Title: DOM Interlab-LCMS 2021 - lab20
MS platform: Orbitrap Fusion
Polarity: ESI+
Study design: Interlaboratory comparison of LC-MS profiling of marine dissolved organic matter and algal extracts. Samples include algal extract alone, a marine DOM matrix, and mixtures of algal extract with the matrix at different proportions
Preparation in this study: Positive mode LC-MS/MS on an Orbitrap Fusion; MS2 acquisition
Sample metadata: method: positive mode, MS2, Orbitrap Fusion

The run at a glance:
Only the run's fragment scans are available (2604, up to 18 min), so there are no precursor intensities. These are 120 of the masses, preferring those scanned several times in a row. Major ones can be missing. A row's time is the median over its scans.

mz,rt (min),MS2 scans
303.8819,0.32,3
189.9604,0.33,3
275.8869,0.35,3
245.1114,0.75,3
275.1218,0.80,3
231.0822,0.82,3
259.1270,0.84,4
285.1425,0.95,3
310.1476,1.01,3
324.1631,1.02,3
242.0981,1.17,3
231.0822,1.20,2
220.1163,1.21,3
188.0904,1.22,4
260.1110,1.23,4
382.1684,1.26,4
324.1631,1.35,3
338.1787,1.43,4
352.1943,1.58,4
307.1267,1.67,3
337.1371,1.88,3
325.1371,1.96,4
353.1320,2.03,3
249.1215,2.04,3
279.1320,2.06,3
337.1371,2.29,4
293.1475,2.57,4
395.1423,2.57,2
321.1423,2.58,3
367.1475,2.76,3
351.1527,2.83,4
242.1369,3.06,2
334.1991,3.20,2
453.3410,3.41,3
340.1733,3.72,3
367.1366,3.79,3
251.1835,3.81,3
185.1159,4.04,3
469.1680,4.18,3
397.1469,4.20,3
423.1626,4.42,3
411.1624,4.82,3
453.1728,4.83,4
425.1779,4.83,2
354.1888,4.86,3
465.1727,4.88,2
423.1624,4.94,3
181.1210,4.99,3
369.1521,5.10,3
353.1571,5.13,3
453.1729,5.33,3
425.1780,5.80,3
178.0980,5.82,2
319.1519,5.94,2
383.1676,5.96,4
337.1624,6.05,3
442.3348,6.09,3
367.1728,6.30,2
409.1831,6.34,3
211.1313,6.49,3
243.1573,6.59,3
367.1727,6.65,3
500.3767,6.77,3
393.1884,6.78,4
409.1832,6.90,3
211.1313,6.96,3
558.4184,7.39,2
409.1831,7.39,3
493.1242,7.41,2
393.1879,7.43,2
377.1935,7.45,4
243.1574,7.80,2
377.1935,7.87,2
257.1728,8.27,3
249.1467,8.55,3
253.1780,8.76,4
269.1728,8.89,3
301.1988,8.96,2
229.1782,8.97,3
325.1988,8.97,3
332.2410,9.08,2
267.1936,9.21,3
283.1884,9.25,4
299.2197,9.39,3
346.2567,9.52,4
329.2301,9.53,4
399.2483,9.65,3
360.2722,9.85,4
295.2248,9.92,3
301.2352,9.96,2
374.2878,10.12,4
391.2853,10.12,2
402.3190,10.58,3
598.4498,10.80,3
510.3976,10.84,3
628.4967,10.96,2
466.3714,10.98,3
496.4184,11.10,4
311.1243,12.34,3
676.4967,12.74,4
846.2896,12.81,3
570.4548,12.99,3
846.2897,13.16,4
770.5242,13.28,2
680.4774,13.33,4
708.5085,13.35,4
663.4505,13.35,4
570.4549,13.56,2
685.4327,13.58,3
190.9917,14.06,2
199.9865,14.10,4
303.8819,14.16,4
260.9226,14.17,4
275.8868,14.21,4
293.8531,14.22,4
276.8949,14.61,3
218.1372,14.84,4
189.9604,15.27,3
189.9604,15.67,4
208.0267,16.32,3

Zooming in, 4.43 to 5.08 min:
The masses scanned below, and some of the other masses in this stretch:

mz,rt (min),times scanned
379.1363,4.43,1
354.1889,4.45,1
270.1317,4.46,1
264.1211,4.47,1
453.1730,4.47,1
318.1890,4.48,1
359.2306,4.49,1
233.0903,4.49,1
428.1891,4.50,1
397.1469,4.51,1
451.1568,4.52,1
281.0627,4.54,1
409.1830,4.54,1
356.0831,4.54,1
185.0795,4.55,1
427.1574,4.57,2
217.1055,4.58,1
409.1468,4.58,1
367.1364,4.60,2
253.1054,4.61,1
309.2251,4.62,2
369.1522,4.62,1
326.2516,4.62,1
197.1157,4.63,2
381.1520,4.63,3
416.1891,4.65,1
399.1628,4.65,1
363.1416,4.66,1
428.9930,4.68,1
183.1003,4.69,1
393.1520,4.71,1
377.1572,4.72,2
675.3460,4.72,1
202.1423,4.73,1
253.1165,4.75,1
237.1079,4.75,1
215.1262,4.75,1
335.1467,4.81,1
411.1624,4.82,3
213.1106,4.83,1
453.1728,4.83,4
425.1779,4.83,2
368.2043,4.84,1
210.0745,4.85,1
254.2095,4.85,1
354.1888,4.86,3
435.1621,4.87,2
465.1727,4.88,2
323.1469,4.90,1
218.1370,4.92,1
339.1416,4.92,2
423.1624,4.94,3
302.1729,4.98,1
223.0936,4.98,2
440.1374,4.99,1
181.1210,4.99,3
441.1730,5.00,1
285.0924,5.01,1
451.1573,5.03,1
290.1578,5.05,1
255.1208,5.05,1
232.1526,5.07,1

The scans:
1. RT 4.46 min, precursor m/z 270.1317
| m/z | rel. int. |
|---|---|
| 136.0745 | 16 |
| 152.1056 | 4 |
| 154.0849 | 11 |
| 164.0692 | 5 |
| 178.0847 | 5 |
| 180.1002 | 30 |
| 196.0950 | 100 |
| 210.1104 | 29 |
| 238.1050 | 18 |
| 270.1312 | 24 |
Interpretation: The ion is C13H20NO5+.
Peak assignments:
136.0745 = C8H10NO+ (C5H10O4 lost)
152.1056 = C9H14NO+ (C4H6O4 lost)
154.0849 = C8H12NO2+ (C5H8O3 lost)
164.0692 = C9H10NO2+ (C4H10O3 lost)
178.0847 = C10H12NO2+ (C3H8O3 lost)
180.1002 = C10H14NO2+ (C3H6O3 lost)
196.0950 = C10H14NO3+ (C3H6O2 lost)
210.1104 = C11H16NO3+ (C2H4O2 lost)
238.1050 = C12H16NO4+ (CH4O lost)
270.1312 = precursor

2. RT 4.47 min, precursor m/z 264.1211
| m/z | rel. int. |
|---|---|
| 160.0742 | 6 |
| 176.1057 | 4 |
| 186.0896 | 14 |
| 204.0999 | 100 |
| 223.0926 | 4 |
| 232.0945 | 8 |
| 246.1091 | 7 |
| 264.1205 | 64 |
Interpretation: The ion is C14H18NO4+.
Peak assignments:
160.0742 = C10H10NO+ (C4H8O3 lost)
186.0896 = C12H12NO+ (C2H6O3 lost)
204.0999 = C12H14NO2+ (C2H4O2 lost)
232.0945 = C13H14NO3+ (CH4O lost)
264.1205 = precursor

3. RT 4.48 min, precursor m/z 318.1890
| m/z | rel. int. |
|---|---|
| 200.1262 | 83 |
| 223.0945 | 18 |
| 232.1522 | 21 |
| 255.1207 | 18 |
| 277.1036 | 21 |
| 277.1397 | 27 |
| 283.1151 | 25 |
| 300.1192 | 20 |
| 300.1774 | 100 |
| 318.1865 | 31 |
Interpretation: Best ion formula, uncertain: C16H24N5O2+. This spectrum alone may not be enough to confirm it.

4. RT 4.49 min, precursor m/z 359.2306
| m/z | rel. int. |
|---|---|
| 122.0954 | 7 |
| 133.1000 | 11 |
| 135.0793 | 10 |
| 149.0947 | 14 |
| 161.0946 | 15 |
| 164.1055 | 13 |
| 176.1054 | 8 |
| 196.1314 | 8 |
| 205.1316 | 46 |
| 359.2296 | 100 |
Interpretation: The ion is C21H31N2O3+.
Peak assignments:
122.0954 = C8H12N+
133.1000 = C10H13+
135.0793 = C9H11O+
149.0947 = C10H13O+
161.0946 = C11H13O+ (C10H18N2O2 lost)
164.1055 = C10H14NO+ (C11H17NO2 lost)
176.1054 = C11H14NO+ (C10H17NO2 lost)
196.1314 = C11H18NO2+ (C10H13NO lost)
205.1316 = C12H17N2O+ (C9H14O2 lost)
359.2296 = precursor

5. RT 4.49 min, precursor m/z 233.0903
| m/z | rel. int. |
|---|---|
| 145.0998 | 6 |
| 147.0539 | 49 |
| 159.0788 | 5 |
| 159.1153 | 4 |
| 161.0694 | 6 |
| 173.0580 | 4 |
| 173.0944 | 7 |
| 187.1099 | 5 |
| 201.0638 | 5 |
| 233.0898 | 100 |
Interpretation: Likely formula C12H12N2O3 ([M+H]+, ion C12H13N2O3+).
Peak assignments:
145.0998 = C11H13+ (CN2O3 lost)
147.0539 = C8H7N2O+ (C4H6O2 lost)
159.0788 = C11H11O+ (CH2N2O2 lost)
161.0694 = C9H9N2O+ (C3H4O2 lost)
173.0580 = C11H9O2+ (CH4N2O lost)
201.0638 = C11H9N2O2+ (CH4O lost)
233.0898 = precursor
Ranked candidates for C12H12N2O3 [M+H]+:
methyl 3-(4-oxoquinazolin-3-yl)propanoate, COC(=O)CCn1cnc2ccccc2c1=O 22%
something else 78%

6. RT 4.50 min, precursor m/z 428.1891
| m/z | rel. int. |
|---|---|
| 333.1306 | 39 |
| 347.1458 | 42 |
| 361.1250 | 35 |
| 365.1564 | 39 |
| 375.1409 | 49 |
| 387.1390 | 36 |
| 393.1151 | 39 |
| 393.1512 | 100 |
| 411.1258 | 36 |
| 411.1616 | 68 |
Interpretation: The ion is C20H30NO9+.
Peak assignments:
333.1306 = C18H21O6+
347.1458 = C19H23O6+
361.1250 = C19H21O7+
365.1564 = C19H25O7+ (CH5NO2 lost)
375.1409 = C20H23O7+ (2 H2O + NH3 lost)
393.1512 = C20H25O8+ (H2O + NH3 lost)
411.1616 = C20H27O9+ (NH3 lost)

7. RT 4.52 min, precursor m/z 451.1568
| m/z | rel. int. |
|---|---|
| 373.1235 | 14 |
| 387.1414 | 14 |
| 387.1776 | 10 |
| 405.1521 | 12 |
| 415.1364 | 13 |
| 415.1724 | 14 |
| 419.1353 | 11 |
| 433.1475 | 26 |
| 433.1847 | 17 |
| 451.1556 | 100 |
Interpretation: The ion is C22H27O10+.
Peak assignments:
387.1414 = C21H23O7+ (CH2O2 + H2O lost)
405.1521 = C21H25O8+ (CH2O2 lost)
415.1364 = C22H23O8+ (2 H2O lost)
451.1556 = precursor

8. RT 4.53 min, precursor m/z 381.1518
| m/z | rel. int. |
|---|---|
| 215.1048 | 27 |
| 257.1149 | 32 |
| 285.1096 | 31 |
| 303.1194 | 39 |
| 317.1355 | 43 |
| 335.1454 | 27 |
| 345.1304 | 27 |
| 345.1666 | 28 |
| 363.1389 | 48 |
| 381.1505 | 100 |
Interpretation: Likely formula C19H24O8 ([M+H]+, ion C19H25O8+).
Peak assignments:
215.1048 = C14H15O2+ (C5H10O6 lost)
257.1149 = C16H17O3+ (C3H8O5 lost)
285.1096 = C17H17O4+
303.1194 = C17H19O5+ (C2H6O3 lost)
317.1355 = C18H21O5+ (CH2O2 + H2O lost)
335.1454 = C18H23O6+ (CH2O2 lost)
345.1304 = C19H21O6+ (2 H2O lost)
381.1505 = precursor

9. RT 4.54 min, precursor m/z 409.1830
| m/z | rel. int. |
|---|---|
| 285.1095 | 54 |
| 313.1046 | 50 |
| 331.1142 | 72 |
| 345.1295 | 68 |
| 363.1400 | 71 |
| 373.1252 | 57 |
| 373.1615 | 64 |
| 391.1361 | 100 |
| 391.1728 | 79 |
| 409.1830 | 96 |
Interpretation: Likely formula C21H28O8 ([M+H]+, ion C21H29O8+).
Peak assignments:
313.1046 = C18H17O5+
331.1142 = C18H19O6+
345.1295 = C19H21O6+
363.1400 = C19H23O7+ (C2H6O lost)
373.1615 = C21H25O6+ (2 H2O lost)
391.1728 = C21H27O7+ (H2O lost)
409.1830 = precursor

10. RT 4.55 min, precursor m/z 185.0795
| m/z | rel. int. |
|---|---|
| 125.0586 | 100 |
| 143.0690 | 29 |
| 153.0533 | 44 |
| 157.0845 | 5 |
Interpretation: The ion is C9H13O4+.
Peak assignments:
125.0586 = C7H9O2+ (C2H4O2 lost)
143.0690 = C7H11O3+ (C2H2O lost)
153.0533 = C8H9O3+ (CH4O lost)
157.0845 = C8H13O3+ (CO lost)

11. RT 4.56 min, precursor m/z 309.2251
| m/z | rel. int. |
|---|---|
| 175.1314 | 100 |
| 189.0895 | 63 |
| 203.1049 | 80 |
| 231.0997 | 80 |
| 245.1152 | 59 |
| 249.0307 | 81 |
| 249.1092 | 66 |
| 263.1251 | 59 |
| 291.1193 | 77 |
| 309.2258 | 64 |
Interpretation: The ion is C15H33O6+. A better scan would help confirm this. Much of the strong signal is not assigned to this ion.

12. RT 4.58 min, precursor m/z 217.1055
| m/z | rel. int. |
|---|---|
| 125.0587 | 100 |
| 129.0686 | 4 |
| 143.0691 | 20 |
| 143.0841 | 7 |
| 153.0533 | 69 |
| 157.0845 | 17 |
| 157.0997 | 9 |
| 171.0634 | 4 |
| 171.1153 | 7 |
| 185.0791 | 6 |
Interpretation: Likely formula C10H16O5 ([M+H]+, ion C10H17O5+).
Peak assignments:
125.0587 = C7H9O2+ (C3H8O3 lost)
143.0691 = C7H11O3+ (C3H6O2 lost)
153.0533 = C8H9O3+
157.0845 = C8H13O3+ (C2H4O2 lost)
171.0634 = C8H11O4+ (C2H6O lost)
185.0791 = C9H13O4+ (CH4O lost)
Ranked candidates for C10H16O5 [M+H]+:
dimethyl 4-oxooctanedioate, COC(=O)CCCC(=O)CCC(=O)OC 6%
dimethyl 3-acetylhexanedioate, COC(=O)CCC(CC(=O)OC)C(C)=O 4%
something else 90%

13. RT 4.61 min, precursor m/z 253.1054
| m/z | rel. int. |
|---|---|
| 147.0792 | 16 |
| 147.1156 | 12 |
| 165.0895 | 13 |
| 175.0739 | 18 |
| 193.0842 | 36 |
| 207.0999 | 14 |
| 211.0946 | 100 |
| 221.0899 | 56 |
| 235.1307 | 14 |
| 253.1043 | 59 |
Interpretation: The ion is C13H17O5+.
Peak assignments:
147.0792 = C10H11O+ (C3H6O4 lost)
147.1156 = C11H15+ (C2H2O5 lost)
165.0895 = C10H13O2+ (C3H4O3 lost)
175.0739 = C11H11O2+ (C2H6O3 lost)
193.0842 = C11H13O3+ (C2H4O2 lost)
207.0999 = C12H15O3+ (CH2O2 lost)
211.0946 = C11H15O4+ (C2H2O lost)
253.1043 = precursor

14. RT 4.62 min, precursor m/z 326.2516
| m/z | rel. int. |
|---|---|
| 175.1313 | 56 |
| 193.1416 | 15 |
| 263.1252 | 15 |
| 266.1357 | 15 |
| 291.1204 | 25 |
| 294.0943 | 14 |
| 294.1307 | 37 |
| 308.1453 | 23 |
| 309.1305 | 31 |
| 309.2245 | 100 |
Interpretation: Likely formula C15H32O6 ([M+NH4]+, ion C15H36NO6+).

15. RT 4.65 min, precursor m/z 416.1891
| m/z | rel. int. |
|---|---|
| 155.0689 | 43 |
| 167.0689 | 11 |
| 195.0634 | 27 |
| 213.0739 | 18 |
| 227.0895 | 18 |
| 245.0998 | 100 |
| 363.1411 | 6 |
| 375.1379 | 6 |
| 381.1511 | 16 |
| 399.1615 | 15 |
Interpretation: Likely formula C19H26O9 ([M+NH4]+, ion C19H30NO9+).
Peak assignments:
155.0689 = C8H11O3+
167.0689 = C9H11O3+
195.0634 = C10H11O4+
213.0739 = C10H13O5+
227.0895 = C11H15O5+ (C8H15NO4 lost)
245.0998 = C11H17O6+ (C8H13NO3 lost)
363.1411 = C19H23O7+ (2 H2O + NH3 lost)
381.1511 = C19H25O8+ (H2O + NH3 lost)
399.1615 = C19H27O9+ (NH3 lost)

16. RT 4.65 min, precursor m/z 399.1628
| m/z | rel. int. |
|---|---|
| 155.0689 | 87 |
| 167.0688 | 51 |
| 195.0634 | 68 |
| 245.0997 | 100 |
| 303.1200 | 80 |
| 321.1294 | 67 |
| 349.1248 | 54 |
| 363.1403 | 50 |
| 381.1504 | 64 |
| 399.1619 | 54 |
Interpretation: Comes out with scan 15, and together they fit one molecule, C19H26O9, as [M+NH4]+ there and [M+H]+ here. That would make the ion C19H27O9+.
Peak assignments:
155.0689 = C8H11O3+
167.0688 = C9H11O3+
195.0634 = C10H11O4+
245.0997 = C11H17O6+ (C8H10O3 lost)
303.1200 = C17H19O5+
349.1248 = C18H21O7+
363.1403 = C19H23O7+ (2 H2O lost)
381.1504 = C19H25O8+ (H2O lost)
399.1619 = precursor

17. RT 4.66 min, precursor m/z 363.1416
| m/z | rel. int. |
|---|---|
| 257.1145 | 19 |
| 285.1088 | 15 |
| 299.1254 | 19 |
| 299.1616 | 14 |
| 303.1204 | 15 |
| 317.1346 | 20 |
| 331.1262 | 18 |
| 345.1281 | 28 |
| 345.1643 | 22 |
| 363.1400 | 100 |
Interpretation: Likely formula C19H22O7 ([M+H]+, ion C19H23O7+).
Peak assignments:
257.1145 = C16H17O3+ (C3H6O4 lost)
285.1088 = C17H17O4+ (C2H6O3 lost)
299.1254 = C18H19O4+ (CH2O2 + H2O lost)
303.1204 = C17H19O5+ (C2H4O2 lost)
317.1346 = C18H21O5+ (CH2O2 lost)
363.1400 = precursor

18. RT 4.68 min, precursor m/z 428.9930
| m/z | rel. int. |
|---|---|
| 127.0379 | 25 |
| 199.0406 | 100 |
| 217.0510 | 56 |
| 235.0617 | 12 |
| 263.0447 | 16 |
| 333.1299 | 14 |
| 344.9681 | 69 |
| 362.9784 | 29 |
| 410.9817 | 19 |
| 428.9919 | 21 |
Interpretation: Mass differences fit H2O to 410.9817. Low-mass fragments fit 127.0379 C6H7O3+. No confident formula. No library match.

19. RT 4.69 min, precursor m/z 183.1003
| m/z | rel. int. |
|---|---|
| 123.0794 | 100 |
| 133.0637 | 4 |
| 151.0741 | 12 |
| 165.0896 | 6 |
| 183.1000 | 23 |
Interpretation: The ion is C10H15O3+.
Peak assignments:
123.0794 = C8H11O+ (C2H4O2 lost)
151.0741 = C9H11O2+ (CH4O lost)
165.0896 = C10H13O2+ (H2O lost)
183.1000 = precursor

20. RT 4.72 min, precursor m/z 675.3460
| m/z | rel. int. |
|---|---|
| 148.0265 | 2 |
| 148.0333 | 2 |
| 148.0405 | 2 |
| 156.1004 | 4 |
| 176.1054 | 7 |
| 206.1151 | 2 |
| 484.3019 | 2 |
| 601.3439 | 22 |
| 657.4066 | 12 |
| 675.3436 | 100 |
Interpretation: Mass differences fit C2H2O3 to 601.3439. Low-mass fragments fit 156.1004 C8H14NO2+. No confident formula. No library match.

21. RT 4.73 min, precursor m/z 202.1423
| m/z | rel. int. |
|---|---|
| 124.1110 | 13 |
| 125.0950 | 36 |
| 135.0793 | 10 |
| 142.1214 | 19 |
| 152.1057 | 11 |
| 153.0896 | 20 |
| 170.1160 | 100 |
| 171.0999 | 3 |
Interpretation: The ion is C10H20NO3+.
Peak assignments:
124.1110 = C8H14N+ (C2H6O3 lost)
125.0950 = C8H13O+ (C2H7NO2 lost)
135.0793 = C9H11O+
142.1214 = C8H16NO+ (C2H4O2 lost)
152.1057 = C9H14NO+
153.0896 = C9H13O2+
170.1160 = C9H16NO2+ (CH4O lost)

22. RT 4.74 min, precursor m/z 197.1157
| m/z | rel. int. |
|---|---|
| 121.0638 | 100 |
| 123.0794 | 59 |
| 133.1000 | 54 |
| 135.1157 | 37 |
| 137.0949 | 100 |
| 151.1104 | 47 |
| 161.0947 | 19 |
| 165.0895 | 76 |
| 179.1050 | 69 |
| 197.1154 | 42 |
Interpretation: The ion is C11H17O3+.
Peak assignments:
121.0638 = C8H9O+ (C3H8O2 lost)
123.0794 = C8H11O+ (C3H6O2 lost)
133.1000 = C10H13+ (CH2O2 + H2O lost)
135.1157 = C10H15+ (CH2O3 lost)
137.0949 = C9H13O+ (C2H4O2 lost)
151.1104 = C10H15O+ (CH2O2 lost)
161.0947 = C11H13O+ (2 H2O lost)
165.0895 = C10H13O2+ (CH4O lost)
179.1050 = C11H15O2+ (H2O lost)
197.1154 = precursor

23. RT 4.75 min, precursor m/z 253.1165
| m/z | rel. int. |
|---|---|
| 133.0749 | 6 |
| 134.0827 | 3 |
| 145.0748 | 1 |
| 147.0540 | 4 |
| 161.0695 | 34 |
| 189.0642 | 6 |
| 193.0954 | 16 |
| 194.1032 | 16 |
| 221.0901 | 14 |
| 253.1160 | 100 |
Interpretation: The ion is C12H17N2O4+.
Peak assignments:
133.0749 = C8H9N2+ (C4H8O4 lost)
145.0748 = C9H9N2+ (C3H8O4 lost)
147.0540 = C8H7N2O+ (C4H10O3 lost)
161.0695 = C9H9N2O+ (C3H8O3 lost)
189.0642 = C10H9N2O2+
193.0954 = C10H13N2O2+ (C2H4O2 lost)
194.1032 = C10H14N2O2+•
221.0901 = C11H13N2O3+ (CH4O lost)
253.1160 = precursor

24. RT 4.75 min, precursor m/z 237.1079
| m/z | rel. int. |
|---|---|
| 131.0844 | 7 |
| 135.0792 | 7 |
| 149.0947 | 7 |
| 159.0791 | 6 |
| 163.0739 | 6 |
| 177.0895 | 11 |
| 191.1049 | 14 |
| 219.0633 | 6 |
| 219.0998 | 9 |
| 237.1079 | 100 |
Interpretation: Likely formula C11H18O4 ([M+Na]+, ion C11H18NaO4+). Another ion of the same compound would help confirm this.
Peak assignments:
131.0844 = C10H11+
135.0792 = C9H11O+
149.0947 = C10H13O+
159.0791 = C11H11O+
163.0739 = C10H11O2+
177.0895 = C11H13O2+
237.1079 = precursor

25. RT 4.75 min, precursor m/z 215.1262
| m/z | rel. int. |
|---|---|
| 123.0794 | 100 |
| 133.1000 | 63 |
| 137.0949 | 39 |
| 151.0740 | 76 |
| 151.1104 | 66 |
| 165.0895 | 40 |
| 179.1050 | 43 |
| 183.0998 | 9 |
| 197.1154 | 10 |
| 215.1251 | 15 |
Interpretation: The ion is C11H19O4+.
Peak assignments:
123.0794 = C8H11O+ (C3H8O3 lost)
133.1000 = C10H13+
137.0949 = C9H13O+ (C2H6O3 lost)
151.0740 = C9H11O2+
151.1104 = C10H15O+ (CH2O2 + H2O lost)
165.0895 = C10H13O2+
179.1050 = C11H15O2+ (2 H2O lost)
183.0998 = C10H15O3+ (CH4O lost)
197.1154 = C11H17O3+ (H2O lost)
215.1251 = precursor

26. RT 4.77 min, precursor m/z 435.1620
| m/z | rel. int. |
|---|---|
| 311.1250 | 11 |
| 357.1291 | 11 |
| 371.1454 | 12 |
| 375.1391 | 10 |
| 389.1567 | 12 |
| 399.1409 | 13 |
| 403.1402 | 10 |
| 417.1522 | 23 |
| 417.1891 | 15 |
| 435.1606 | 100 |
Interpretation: The ion is C22H27O9+.
Peak assignments:
311.1250 = C19H19O4+ (C3H8O5 lost)
357.1291 = C20H21O6+ (C2H6O3 lost)
371.1454 = C21H23O6+ (CH2O2 + H2O lost)
389.1567 = C21H25O7+ (CH2O2 lost)
399.1409 = C22H23O7+ (2 H2O lost)
435.1606 = precursor

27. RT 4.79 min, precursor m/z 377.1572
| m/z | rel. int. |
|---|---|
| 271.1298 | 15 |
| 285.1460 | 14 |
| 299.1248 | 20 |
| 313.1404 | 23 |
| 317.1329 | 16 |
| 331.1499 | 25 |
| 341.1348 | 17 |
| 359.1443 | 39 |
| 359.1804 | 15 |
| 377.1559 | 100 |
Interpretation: Likely formula C20H24O7 ([M+H]+, ion C20H25O7+).
Peak assignments:
271.1298 = C17H19O3+ (C3H6O4 lost)
285.1460 = C18H21O3+ (C2H4O4 lost)
299.1248 = C18H19O4+ (C2H6O3 lost)
313.1404 = C19H21O4+ (CH2O2 + H2O lost)
341.1348 = C20H21O5+ (2 H2O lost)
377.1559 = precursor

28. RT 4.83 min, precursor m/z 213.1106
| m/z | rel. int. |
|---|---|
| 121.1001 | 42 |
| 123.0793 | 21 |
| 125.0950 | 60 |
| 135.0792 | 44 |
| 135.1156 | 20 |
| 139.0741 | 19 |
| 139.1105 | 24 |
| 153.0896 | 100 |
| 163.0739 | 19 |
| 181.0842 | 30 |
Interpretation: The ion is C11H17O4+.
Peak assignments:
121.1001 = C9H13+ (C2H4O4 lost)
123.0793 = C8H11O+ (C3H6O3 lost)
125.0950 = C8H13O+ (C3H4O3 lost)
135.0792 = C9H11O+ (C2H6O3 lost)
135.1156 = C10H15+ (CH2O4 lost)
139.0741 = C8H11O2+ (C3H6O2 lost)
139.1105 = C9H15O+ (C2H2O3 lost)
153.0896 = C9H13O2+ (C2H4O2 lost)
163.0739 = C10H11O2+
181.0842 = C10H13O3+ (CH4O lost)

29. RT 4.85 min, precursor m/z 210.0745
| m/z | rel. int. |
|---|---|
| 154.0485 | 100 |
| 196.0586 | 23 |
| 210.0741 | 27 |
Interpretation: The ion is C10H12NO4+.
Peak assignments:
154.0485 = C7H8NO3+ (C3H4O lost)
196.0586 = C9H10NO4+ (CH2 lost)
210.0741 = precursor

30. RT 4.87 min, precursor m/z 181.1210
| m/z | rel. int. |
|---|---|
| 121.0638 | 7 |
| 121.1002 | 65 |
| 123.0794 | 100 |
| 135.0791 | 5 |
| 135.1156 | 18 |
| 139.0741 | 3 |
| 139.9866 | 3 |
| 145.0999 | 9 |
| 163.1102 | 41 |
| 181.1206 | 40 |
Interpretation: The ion is C11H17O2+.
Peak assignments:
121.0638 = C8H9O+ (C3H8O lost)
121.1002 = C9H13+ (C2H4O2 lost)
123.0794 = C8H11O+ (C3H6O lost)
135.0791 = C9H11O+ (C2H6O lost)
135.1156 = C10H15+ (CH2O2 lost)
145.0999 = C11H13+ (2 H2O lost)
163.1102 = C11H15O+ (H2O lost)
181.1206 = precursor

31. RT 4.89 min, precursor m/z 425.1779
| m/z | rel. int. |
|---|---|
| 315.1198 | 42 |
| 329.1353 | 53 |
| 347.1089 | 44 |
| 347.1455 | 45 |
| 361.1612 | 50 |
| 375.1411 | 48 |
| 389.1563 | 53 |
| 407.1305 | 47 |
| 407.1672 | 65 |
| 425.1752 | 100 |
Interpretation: Likely formula C21H28O9 ([M+H]+, ion C21H29O9+).
Peak assignments:
315.1198 = C18H19O5+
329.1353 = C19H21O5+
347.1089 = C18H19O7+
347.1455 = C19H23O6+ (C2H6O3 lost)
361.1612 = C20H25O6+ (CH2O2 + H2O lost)
375.1411 = C20H23O7+
389.1563 = C21H25O7+ (2 H2O lost)
407.1672 = C21H27O8+ (H2O lost)
425.1752 = precursor

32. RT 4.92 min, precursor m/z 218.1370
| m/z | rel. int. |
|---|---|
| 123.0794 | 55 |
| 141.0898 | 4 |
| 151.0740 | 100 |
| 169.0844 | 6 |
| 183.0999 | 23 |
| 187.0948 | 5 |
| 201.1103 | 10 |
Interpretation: The ion is C10H20NO4+.
Peak assignments:
123.0794 = C8H11O+
151.0740 = C9H11O2+
169.0844 = C9H13O3+
183.0999 = C10H15O3+ (H2O + NH3 lost)
187.0948 = C9H15O4+ (CH5N lost)
201.1103 = C10H17O4+ (NH3 lost)

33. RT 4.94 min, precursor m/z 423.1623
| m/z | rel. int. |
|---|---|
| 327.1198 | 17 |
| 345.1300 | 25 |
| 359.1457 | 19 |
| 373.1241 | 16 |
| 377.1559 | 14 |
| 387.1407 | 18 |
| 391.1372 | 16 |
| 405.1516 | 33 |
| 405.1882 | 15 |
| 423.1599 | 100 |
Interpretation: The ion is C21H27O9+.
Peak assignments:
327.1198 = C19H19O5+
345.1300 = C19H21O6+ (C2H6O3 lost)
359.1457 = C20H23O6+ (CH2O2 + H2O lost)
373.1241 = C20H21O7+
377.1559 = C20H25O7+ (CH2O2 lost)
387.1407 = C21H23O7+ (2 H2O lost)
405.1516 = C21H25O8+ (H2O lost)
423.1599 = precursor

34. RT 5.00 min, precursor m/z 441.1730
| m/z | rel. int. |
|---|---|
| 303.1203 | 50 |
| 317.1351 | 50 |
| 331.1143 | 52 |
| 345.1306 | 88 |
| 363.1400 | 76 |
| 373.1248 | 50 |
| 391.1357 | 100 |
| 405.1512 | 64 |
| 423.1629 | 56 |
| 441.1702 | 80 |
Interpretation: Likely formula C21H28O10 ([M+H]+, ion C21H29O10+).
Peak assignments:
303.1203 = C17H19O5+ (C4H10O5 lost)
317.1351 = C18H21O5+ (C3H8O5 lost)
331.1143 = C18H19O6+
345.1306 = C19H21O6+
363.1400 = C19H23O7+ (C2H6O3 lost)
373.1248 = C20H21O7+
391.1357 = C20H23O8+
405.1512 = C21H25O8+ (2 H2O lost)
441.1702 = precursor

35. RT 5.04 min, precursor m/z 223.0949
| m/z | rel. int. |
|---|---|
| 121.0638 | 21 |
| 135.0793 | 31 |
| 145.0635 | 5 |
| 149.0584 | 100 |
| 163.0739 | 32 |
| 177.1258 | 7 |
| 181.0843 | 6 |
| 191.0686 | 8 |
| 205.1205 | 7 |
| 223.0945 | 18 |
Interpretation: The ion is C12H15O4+.
Peak assignments:
121.0638 = C8H9O+ (C4H6O3 lost)
135.0793 = C9H11O+ (C3H4O3 lost)
145.0635 = C10H9O+ (C2H6O3 lost)
149.0584 = C9H9O2+ (C3H6O2 lost)
163.0739 = C10H11O2+ (C2H4O2 lost)
181.0843 = C10H13O3+ (C2H2O lost)
191.0686 = C11H11O3+ (CH4O lost)
223.0945 = precursor

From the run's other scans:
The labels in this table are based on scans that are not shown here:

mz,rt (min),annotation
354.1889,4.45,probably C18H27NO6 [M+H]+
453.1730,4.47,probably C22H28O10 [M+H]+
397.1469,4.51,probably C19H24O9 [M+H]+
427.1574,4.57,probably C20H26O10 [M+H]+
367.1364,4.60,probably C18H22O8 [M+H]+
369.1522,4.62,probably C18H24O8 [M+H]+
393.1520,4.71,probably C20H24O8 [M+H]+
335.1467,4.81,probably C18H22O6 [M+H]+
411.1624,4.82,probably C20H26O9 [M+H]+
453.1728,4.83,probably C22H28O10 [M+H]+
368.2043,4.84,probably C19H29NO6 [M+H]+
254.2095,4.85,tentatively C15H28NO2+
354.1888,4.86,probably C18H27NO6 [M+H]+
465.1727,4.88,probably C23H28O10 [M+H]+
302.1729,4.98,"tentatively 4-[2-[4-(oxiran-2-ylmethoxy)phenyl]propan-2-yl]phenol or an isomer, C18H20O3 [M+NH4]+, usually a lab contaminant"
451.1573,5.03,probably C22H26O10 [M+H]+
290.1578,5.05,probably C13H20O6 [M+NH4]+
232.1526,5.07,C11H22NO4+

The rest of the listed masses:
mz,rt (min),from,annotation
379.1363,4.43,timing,probably [M+H-H2O]+ of the molecule that gives 397.1469 (C19H24O9)
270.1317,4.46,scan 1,C13H20NO5+
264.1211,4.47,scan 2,C14H18NO4+
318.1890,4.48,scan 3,tentatively C16H24N5O2+
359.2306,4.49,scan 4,C21H31N2O3+
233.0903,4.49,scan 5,probably C12H12N2O3 [M+H]+
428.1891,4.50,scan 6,C20H30NO9+
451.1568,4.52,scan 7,C22H27O10+
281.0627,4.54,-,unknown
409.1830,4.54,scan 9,probably C21H28O8 [M+H]+
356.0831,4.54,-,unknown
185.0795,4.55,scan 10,C9H13O4+
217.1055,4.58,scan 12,probably C10H16O5 [M+H]+
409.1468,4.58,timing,probably [M+H-H2O]+ of the molecule that gives 427.1574 (C20H26O10)
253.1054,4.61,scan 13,C13H17O5+
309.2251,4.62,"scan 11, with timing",probably [M+H]+ of the molecule that gives 326.2516 (C15H32O6)
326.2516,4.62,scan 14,probably C15H32O6 [M+NH4]+
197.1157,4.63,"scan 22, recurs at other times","C11H17O3+ (perhaps background, or a peak's tail)"
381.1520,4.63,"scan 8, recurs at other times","probably C19H24O8 [M+H]+ (perhaps background, or a peak's tail)"
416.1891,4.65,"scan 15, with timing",probably [M+NH4]+ of the molecule that gives 399.1628 (C19H26O9)
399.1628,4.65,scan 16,probably C19H26O9 [M+H]+
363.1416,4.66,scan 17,probably C19H22O7 [M+H]+
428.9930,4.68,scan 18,unknown
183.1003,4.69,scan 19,C10H15O3+
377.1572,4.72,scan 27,probably C20H24O7 [M+H]+
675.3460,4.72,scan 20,unknown
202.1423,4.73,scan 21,C10H20NO3+
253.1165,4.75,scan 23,C12H17N2O4+
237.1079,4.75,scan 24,probably C11H18O4 [M+Na]+
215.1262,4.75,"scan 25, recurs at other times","C11H19O4+ (perhaps background, or a peak's tail)"
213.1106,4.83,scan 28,C11H17O4+
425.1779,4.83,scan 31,probably C21H28O9 [M+H]+
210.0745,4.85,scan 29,C10H12NO4+
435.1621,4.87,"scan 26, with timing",probably [M+H-H2O]+ of the molecule that gives 453.1728 (C22H28O10)
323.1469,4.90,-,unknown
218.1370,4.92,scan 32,C10H20NO4+
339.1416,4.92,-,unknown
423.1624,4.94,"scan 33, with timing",probably [M+H-H2O]+ of the molecule that gives 441.1730 (C21H28O10)
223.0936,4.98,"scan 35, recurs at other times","C12H15O4+ (perhaps background, or a peak's tail)"
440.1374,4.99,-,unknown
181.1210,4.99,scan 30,C11H17O2+
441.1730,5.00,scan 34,probably C21H28O10 [M+H]+
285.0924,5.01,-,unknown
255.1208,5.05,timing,probably [M+H-H2O]+ of the molecule that gives 290.1578 (C13H20O6)

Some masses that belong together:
- At 4.51 min, 2 masses probably come from one molecule, C19H24O9: 397.1469 [M+H]+ and 379.1363 [M+H-H2O]+.
- At 4.57 min, 2 masses probably come from one molecule, C20H26O10: 427.1574 [M+H]+ and 409.1468 [M+H-H2O]+.
- At 4.62 min, 2 masses probably come from one molecule, C15H32O6: 326.2516 [M+NH4]+ and 309.2251 [M+H]+.
- At 4.65 min, 2 masses probably come from one molecule, C19H26O9: 399.1628 [M+H]+ and 416.1891 [M+NH4]+.
- At 4.83 min, 2 masses probably come from one molecule, C22H28O10: 453.1728 [M+H]+ and 435.1621 [M+H-H2O]+.
- At 5.00 min, 2 masses probably come from one molecule, C21H28O10: 441.1730 [M+H]+ and 423.1624 [M+H-H2O]+.
- At 5.05 min, 2 masses probably come from one molecule, C13H20O6: 290.1578 [M+NH4]+ and 255.1208 [M+H-H2O]+.